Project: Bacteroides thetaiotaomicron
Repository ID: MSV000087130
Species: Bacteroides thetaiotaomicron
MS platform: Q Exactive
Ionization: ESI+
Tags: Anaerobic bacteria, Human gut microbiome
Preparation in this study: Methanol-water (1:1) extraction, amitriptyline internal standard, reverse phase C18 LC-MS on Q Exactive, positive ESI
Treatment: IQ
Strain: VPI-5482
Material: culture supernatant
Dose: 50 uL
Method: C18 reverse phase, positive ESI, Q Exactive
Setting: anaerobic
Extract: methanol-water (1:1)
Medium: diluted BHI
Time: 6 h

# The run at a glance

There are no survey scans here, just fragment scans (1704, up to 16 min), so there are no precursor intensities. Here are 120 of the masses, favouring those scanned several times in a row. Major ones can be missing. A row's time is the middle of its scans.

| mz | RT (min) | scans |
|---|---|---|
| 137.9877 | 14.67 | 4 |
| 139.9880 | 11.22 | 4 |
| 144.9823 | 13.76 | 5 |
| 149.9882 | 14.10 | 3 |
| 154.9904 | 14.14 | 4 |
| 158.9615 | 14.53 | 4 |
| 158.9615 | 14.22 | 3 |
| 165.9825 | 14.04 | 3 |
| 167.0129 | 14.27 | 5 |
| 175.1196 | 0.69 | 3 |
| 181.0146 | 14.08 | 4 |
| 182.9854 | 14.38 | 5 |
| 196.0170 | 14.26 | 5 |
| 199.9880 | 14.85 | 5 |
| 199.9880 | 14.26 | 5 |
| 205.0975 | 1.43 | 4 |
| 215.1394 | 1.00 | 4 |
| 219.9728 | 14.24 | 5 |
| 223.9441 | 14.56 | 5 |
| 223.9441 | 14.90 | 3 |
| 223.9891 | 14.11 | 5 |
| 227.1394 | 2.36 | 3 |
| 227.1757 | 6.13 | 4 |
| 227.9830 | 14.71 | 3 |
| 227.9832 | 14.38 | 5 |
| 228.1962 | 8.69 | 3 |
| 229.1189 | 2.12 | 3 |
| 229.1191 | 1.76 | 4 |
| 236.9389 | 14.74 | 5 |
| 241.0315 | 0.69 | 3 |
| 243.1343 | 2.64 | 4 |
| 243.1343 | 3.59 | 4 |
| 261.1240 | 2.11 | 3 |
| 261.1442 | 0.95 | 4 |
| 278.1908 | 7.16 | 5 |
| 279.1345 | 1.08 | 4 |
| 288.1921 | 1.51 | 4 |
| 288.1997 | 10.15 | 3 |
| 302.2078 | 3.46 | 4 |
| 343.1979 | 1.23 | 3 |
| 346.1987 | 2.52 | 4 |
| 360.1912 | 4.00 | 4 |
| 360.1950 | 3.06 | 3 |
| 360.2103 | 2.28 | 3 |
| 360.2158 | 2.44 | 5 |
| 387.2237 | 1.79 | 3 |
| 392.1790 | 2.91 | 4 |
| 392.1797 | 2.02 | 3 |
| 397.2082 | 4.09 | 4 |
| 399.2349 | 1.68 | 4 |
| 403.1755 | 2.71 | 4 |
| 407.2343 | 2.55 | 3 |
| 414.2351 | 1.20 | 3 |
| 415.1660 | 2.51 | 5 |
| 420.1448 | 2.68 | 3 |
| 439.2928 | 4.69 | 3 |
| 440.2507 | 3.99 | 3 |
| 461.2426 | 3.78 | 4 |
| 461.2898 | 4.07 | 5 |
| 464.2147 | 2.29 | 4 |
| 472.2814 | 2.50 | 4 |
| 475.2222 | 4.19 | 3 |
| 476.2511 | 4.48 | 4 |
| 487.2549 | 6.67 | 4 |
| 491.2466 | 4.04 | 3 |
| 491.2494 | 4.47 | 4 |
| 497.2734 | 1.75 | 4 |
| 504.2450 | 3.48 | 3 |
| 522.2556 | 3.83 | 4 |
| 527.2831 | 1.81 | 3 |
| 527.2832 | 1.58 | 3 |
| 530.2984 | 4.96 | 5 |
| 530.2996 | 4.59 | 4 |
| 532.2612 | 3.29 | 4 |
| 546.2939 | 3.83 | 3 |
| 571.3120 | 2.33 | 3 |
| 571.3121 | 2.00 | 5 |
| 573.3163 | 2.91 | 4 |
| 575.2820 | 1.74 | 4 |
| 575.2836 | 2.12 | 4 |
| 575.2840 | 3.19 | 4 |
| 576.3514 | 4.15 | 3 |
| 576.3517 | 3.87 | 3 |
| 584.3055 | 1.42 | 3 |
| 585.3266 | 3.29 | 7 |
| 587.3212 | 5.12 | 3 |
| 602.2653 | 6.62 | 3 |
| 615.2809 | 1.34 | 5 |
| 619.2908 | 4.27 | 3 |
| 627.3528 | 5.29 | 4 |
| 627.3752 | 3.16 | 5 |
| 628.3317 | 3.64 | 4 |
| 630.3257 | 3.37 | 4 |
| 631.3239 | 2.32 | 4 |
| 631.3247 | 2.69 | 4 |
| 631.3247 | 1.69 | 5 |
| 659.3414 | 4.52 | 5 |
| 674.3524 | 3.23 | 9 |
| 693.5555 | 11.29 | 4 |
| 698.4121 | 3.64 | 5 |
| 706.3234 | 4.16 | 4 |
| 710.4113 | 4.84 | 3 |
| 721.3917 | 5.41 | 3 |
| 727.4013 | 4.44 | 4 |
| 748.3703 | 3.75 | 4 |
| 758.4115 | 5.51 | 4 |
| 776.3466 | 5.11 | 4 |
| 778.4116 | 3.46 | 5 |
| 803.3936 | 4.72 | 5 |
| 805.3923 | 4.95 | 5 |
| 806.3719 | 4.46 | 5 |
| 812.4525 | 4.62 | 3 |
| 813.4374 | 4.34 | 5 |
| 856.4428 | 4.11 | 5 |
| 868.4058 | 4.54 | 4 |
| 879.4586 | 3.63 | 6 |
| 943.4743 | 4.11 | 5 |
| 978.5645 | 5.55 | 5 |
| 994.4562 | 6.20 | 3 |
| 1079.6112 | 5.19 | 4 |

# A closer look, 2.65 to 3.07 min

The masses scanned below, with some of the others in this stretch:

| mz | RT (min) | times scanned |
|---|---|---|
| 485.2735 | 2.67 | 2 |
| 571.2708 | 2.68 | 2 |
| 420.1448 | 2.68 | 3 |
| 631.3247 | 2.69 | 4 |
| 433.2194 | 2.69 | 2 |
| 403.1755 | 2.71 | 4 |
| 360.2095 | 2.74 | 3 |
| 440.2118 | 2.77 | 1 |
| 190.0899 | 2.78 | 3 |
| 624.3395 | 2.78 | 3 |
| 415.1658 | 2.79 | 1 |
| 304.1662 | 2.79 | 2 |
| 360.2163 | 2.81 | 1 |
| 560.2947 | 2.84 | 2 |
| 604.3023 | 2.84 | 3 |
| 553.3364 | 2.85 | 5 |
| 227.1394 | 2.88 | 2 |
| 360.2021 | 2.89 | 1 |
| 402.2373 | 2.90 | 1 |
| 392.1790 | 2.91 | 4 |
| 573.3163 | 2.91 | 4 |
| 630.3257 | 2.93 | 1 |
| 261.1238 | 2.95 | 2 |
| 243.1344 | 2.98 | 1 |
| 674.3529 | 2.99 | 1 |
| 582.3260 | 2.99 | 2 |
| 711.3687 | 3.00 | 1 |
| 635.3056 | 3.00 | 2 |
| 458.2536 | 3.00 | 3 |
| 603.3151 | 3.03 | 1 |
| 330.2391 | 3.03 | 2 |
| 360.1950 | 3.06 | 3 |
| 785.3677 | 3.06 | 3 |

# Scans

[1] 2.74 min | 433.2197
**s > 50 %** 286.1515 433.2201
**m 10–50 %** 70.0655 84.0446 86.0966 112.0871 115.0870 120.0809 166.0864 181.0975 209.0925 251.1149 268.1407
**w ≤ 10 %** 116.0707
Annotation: Ion C20H29N6O5+, likely [M+H]+ of C20H28N6O5; structure open. Estimated probability 0.85.
Possible structures (probability): N=C(N)NCCCC(NC(=O)C1CCC(=O)N1)C(=O)NC(Cc1ccccc1)C(=O)O as [M+H]+ (in silico): 16%; Glu-Arg-Phe, NC(N)=NCCCC(NC(=O)C(N)CCC(=O)O)C(=O)NC(Cc1ccccc1)C(=O)O as [M+H-H2O]+: 5%; something else: 79%
Annotated peaks: 433.2201: precursor; 286.1515: C11H20N5O4+; 268.1407: C11H18N5O3+; 251.1149: C11H15N4O3+; 209.0925: C10H13N2O3+; 181.0975: C9H13N2O2+; 166.0864: C9H12NO2+; 120.0809: C8H10N+; 116.0707: C5H10NO2+; 115.0870: C5H11N2O+; 112.0871: C5H10N3+; 86.0966: C5H12N+; 84.0446: C4H6NO+; 70.0655: C4H8N+

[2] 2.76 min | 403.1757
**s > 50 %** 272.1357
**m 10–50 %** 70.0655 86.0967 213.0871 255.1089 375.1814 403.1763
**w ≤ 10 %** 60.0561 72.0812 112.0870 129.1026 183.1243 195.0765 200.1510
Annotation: Tentative composition C15H27N6O5S+. Estimated probability 0.64.
Possible structures for C15H28N6O6S [M+H-H2O]+ (probability): Arg-Asp-Met, CSCCC(NC(=O)C(CC(=O)O)NC(=O)C(N)CCCN=C(N)N)C(=O)O: 47%; something else: 53%
Annotated peaks: 403.1763: precursor; 375.1814: C14H27N6O4S+ (CO lost); 272.1357: C10H18N5O4+; 255.1089: C10H15N4O4+; 213.0871: C9H13N2O4+; 200.1510: C8H18N5O+; 195.0765: C9H11N2O3+; 183.1243: C8H15N4O+; 112.0870: C5H10N3+; 86.0967: C5H12N+; 70.0655: C4H8N+

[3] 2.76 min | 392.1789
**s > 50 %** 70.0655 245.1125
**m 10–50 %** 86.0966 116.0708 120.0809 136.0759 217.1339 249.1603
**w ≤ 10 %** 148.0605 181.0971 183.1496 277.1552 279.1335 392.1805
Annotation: Fragments with one fitting formula: 136.0759 C8H10NO+, 120.0809 C8H10N+, 116.0708 C5H10NO2+, 86.0966 C5H12N+, 70.0655 C4H8N+. Formula: undetermined. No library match.

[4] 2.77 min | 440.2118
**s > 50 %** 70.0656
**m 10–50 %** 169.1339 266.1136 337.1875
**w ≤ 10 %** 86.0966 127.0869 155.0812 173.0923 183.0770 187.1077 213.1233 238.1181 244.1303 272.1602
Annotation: Fragments with one fitting formula: 169.1339 C9H17N2O+, 127.0869 C6H11N2O+, 70.0656 C4H8N+. Formula: undetermined. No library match.

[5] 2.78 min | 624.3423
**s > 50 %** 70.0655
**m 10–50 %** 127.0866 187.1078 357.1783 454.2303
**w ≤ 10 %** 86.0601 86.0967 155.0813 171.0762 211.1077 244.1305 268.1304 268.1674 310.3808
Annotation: Fragments with one fitting formula: 127.0866 C6H11N2O+, 86.0967 C5H12N+, 86.0601 C4H8NO+, 70.0655 C4H8N+. Formula: undetermined. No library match.

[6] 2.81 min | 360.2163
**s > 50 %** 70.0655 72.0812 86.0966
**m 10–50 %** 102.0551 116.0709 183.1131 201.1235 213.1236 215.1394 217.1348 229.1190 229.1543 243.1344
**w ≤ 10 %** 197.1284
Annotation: Tentative composition C21H30NO4+. The call may need more than this one scan. Estimated probability 0.57.
Annotated peaks: 116.0709: C5H10NO2+; 102.0551: C4H8NO2+; 86.0966: C5H12N+; 72.0812: C4H10N+; 70.0655: C4H8N+

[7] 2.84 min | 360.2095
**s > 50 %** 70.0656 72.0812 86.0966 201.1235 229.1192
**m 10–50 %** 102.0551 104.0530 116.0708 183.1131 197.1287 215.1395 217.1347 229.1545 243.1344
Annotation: Fragments with one fitting formula: 116.0708 C5H10NO2+, 102.0551 C4H8NO2+, 86.0966 C5H12N+, 72.0812 C4H10N+, 70.0656 C4H8N+. Formula: undetermined. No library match.

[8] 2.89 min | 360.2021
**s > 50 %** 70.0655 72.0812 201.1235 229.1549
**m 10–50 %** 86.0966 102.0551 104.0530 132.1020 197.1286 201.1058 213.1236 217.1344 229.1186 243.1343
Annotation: Tentative composition C17H30NO7+. The call may need more than this one scan. Much of the strong signal is not assigned to this ion.

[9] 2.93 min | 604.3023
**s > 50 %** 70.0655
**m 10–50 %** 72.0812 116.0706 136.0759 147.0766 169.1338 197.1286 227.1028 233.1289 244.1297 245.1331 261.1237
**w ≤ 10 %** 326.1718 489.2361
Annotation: Fragments with one fitting formula: 169.1338 C9H17N2O+, 147.0766 C5H11N2O3+, 136.0759 C8H10NO+, 116.0706 C5H10NO2+, 72.0812 C4H10N+, 70.0655 C4H8N+. Ranked ion formulas (unconfirmed): C34H42N3O7+, score 0.21. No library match.

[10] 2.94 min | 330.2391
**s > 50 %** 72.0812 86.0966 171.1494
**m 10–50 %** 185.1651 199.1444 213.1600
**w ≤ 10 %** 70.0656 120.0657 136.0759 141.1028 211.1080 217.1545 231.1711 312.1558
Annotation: [M+H]+ of C16H31N3O4; a weak lead is Val-Val-Ile, CCC(C)C(NC(=O)C(NC(=O)C(N)C(C)C)C(C)C)C(=O)O or something close to it. Estimated probability 0.53.
Possible structures for C16H31N3O4 [M+H]+ (probability): Val-Val-Ile, CCC(C)C(NC(=O)C(NC(=O)C(N)C(C)C)C(C)C)C(=O)O: 21%; Val-Ile-Val, CCC(C)C(NC(=O)C(N)C(C)C)C(=O)NC(C(=O)O)C(C)C: 13%; something else: 66%
Annotated peaks: 231.1711: C11H23N2O3+ (C5H9NO lost); 217.1545: C10H21N2O3+; 213.1600: C11H21N2O2+; 199.1444: C10H19N2O2+; 185.1651: C10H21N2O+; 171.1494: C9H19N2O+; 141.1028: C7H13N2O+; 136.0759: C8H10NO+; 86.0966: C5H12N+; 72.0812: C4H10N+; 70.0656: C4H8N+

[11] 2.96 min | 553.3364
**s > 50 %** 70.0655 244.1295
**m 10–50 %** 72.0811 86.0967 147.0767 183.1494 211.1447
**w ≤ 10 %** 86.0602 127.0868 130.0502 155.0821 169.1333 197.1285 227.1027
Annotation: [M+H]+ of C26H44N6O7; a weak lead is CC(C)CC(N)C(=O)N1CCCC1C(=O)NC(C(=O)N1CCCC1C(=O)NC(CCC(N)=O)C(=O)O)C(C)C or something close to it. Estimated probability 0.54.
Annotated peaks: 244.1295: C10H18N3O4+; 227.1027: C10H15N2O4+; 211.1447: C11H19N2O2+; 197.1285: C10H17N2O2+; 183.1494: C10H19N2O+; 155.0821: C7H11N2O2+; 147.0767: C5H11N2O3+; 130.0502: C5H8NO3+; 127.0868: C6H11N2O+; 86.0967: C5H12N+; 72.0811: C4H10N+; 70.0655: C4H8N+

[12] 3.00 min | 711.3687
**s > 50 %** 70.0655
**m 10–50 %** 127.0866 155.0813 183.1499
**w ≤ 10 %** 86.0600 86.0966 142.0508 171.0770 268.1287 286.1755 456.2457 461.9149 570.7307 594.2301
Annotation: Ion C31H51N8O11+, likely [M+H]+ of C31H50N8O11; structure open. Estimated probability 0.84.
Annotated peaks: 268.1287: C12H18N3O4+; 183.1499: C10H19N2O+; 171.0770: C7H11N2O3+; 155.0813: C7H11N2O2+; 127.0866: C6H11N2O+; 86.0966: C5H12N+; 86.0600: C4H8NO+; 70.0655: C4H8N+

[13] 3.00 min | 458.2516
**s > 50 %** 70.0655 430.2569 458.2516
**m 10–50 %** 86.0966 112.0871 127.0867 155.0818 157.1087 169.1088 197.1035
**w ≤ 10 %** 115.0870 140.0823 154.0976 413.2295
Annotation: Tentative composition C22H32N7O4+. Estimated probability 0.80.
Possible structures for C22H31N7O4 [M+H]+ (probability): N=C(N)NCCCC1NC(=O)CNC(=O)C2CCCN2C(=O)C(Cc2ccccc2)NC1=O (in silico): 8%; N=C(N)NCCCC1NC(=O)C(Cc2ccccc2)NC(=O)C2CCCN2C(=O)CNC1=O (in silico): 4%; something else: 88%
Annotated peaks: 458.2516: precursor; 430.2569: C21H32N7O3+ (CO lost); 413.2295: C21H29N6O3+ (CH3NO lost); 197.1035: C8H13N4O2+; 169.1088: C7H13N4O+; 157.1087: C6H13N4O+; 155.0818: C7H11N2O2+; 154.0976: C7H12N3O+; 140.0823: C6H10N3O+; 127.0867: C6H11N2O+; 115.0870: C5H11N2O+; 112.0871: C5H10N3+; 86.0966: C5H12N+; 70.0655: C4H8N+

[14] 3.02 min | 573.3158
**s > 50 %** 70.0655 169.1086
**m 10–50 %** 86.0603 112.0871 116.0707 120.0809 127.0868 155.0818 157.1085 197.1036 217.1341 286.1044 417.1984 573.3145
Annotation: [M+H]+ of C27H40N8O6; a weak lead is NC(N)=NCCCC(N)C(=O)NCC(=O)N1CCCC1C(=O)NC(Cc1ccccc1)C(=O)N1CCCC1C(=O)O or something close to it. Estimated probability 0.52.
Possible structures for C27H40N8O6 [M+H]+ (probability): NC(N)=NCCCC(N)C(=O)NCC(=O)N1CCCC1C(=O)NC(Cc1ccccc1)C(=O)N1CCCC1C(=O)O: 42%; something else: 58%
Annotated peaks: 573.3145: precursor; 417.1984: C18H25N8O4+; 217.1341: C13H17N2O+; 197.1036: C8H13N4O2+; 169.1086: C7H13N4O+; 157.1085: C6H13N4O+; 155.0818: C7H11N2O2+; 127.0868: C6H11N2O+; 120.0809: C8H10N+; 116.0707: C5H10NO2+; 112.0871: C5H10N3+; 86.0603: C4H8NO+; 70.0655: C4H8N+

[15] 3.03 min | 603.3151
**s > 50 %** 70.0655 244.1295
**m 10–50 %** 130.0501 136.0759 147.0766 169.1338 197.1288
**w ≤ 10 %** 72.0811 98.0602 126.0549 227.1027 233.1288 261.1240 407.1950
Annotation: Likely CC(C)C(N)C(=O)N1CCCC1C(=O)NC(Cc1ccc(O)cc1)C(=O)N1CCCC1C(=O)NC(CCC(N)=O)C(=O)O or a close isomer (C29H42N6O8, [M+H]+). Estimated probability 0.79.
Annotated peaks: 261.1240: C14H17N2O3+; 244.1295: C10H18N3O4+; 233.1288: C13H17N2O2+; 227.1027: C10H15N2O4+; 197.1288: C10H17N2O2+; 169.1338: C9H17N2O+; 147.0766: C5H11N2O3+; 136.0759: C8H10NO+; 130.0501: C5H8NO3+; 98.0602: C5H8NO+; 72.0811: C4H10N+; 70.0655: C4H8N+

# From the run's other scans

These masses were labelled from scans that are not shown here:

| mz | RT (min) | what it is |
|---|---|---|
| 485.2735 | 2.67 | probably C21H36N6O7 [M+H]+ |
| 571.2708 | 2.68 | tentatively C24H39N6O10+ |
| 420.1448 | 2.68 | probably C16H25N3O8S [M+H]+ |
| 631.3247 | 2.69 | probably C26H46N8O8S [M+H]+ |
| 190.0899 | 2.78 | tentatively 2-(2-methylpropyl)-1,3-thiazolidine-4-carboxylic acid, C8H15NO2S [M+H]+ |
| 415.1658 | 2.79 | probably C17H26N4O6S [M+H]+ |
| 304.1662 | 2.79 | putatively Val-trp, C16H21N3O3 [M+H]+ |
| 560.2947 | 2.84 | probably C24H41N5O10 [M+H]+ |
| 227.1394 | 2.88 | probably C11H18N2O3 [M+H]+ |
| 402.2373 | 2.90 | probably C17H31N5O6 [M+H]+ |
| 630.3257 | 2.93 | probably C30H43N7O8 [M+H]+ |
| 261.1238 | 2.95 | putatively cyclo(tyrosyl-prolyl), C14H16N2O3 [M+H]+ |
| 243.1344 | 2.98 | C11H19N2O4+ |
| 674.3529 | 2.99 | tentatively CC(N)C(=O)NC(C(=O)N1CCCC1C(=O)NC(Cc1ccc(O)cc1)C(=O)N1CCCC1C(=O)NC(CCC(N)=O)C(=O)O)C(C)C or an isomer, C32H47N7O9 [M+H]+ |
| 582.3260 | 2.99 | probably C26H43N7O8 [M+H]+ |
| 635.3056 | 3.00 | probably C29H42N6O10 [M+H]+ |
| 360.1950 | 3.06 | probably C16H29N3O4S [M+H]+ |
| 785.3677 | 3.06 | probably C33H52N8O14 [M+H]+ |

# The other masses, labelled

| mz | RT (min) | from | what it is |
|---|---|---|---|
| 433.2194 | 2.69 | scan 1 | probably C20H28N6O5 [M+H]+ |
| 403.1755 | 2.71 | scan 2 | tentatively C15H27N6O5S+ |
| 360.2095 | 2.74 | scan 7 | unassigned |
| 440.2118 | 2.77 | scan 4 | unassigned |
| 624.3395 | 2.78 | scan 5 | unassigned |
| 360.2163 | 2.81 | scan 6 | tentatively C21H30NO4+ |
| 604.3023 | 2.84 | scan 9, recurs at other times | unassigned (perhaps background, or a peak's tail) |
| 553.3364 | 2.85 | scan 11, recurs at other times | tentatively CC(C)CC(N)C(=O)N1CCCC1C(=O)NC(C(=O)N1CCCC1C(=O)NC(CCC(N)=O)C(=O)O)C(C)C or an isomer, C26H44N6O7 [M+H]+ (perhaps background, or a peak's tail) |
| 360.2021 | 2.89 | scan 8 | tentatively C17H30NO7+ (the spectrum may be mixed) |
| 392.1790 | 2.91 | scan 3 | unassigned |
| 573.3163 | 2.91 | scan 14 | tentatively NC(N)=NCCCC(N)C(=O)NCC(=O)N1CCCC1C(=O)NC(Cc1ccccc1)C(=O)N1CCCC1C(=O)O or an isomer, C27H40N8O6 [M+H]+ |
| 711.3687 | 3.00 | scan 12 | probably C31H50N8O11 [M+H]+ |
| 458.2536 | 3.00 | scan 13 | tentatively C22H32N7O4+ |
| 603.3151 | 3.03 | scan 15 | likely CC(C)C(N)C(=O)N1CCCC1C(=O)NC(Cc1ccc(O)cc1)C(=O)N1CCCC1C(=O)NC(CCC(N)=O)C(=O)O or an isomer, C29H42N6O8 [M+H]+ |
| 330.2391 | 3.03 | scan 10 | tentatively Val-Val-Ile or an isomer, C16H31N3O4 [M+H]+ |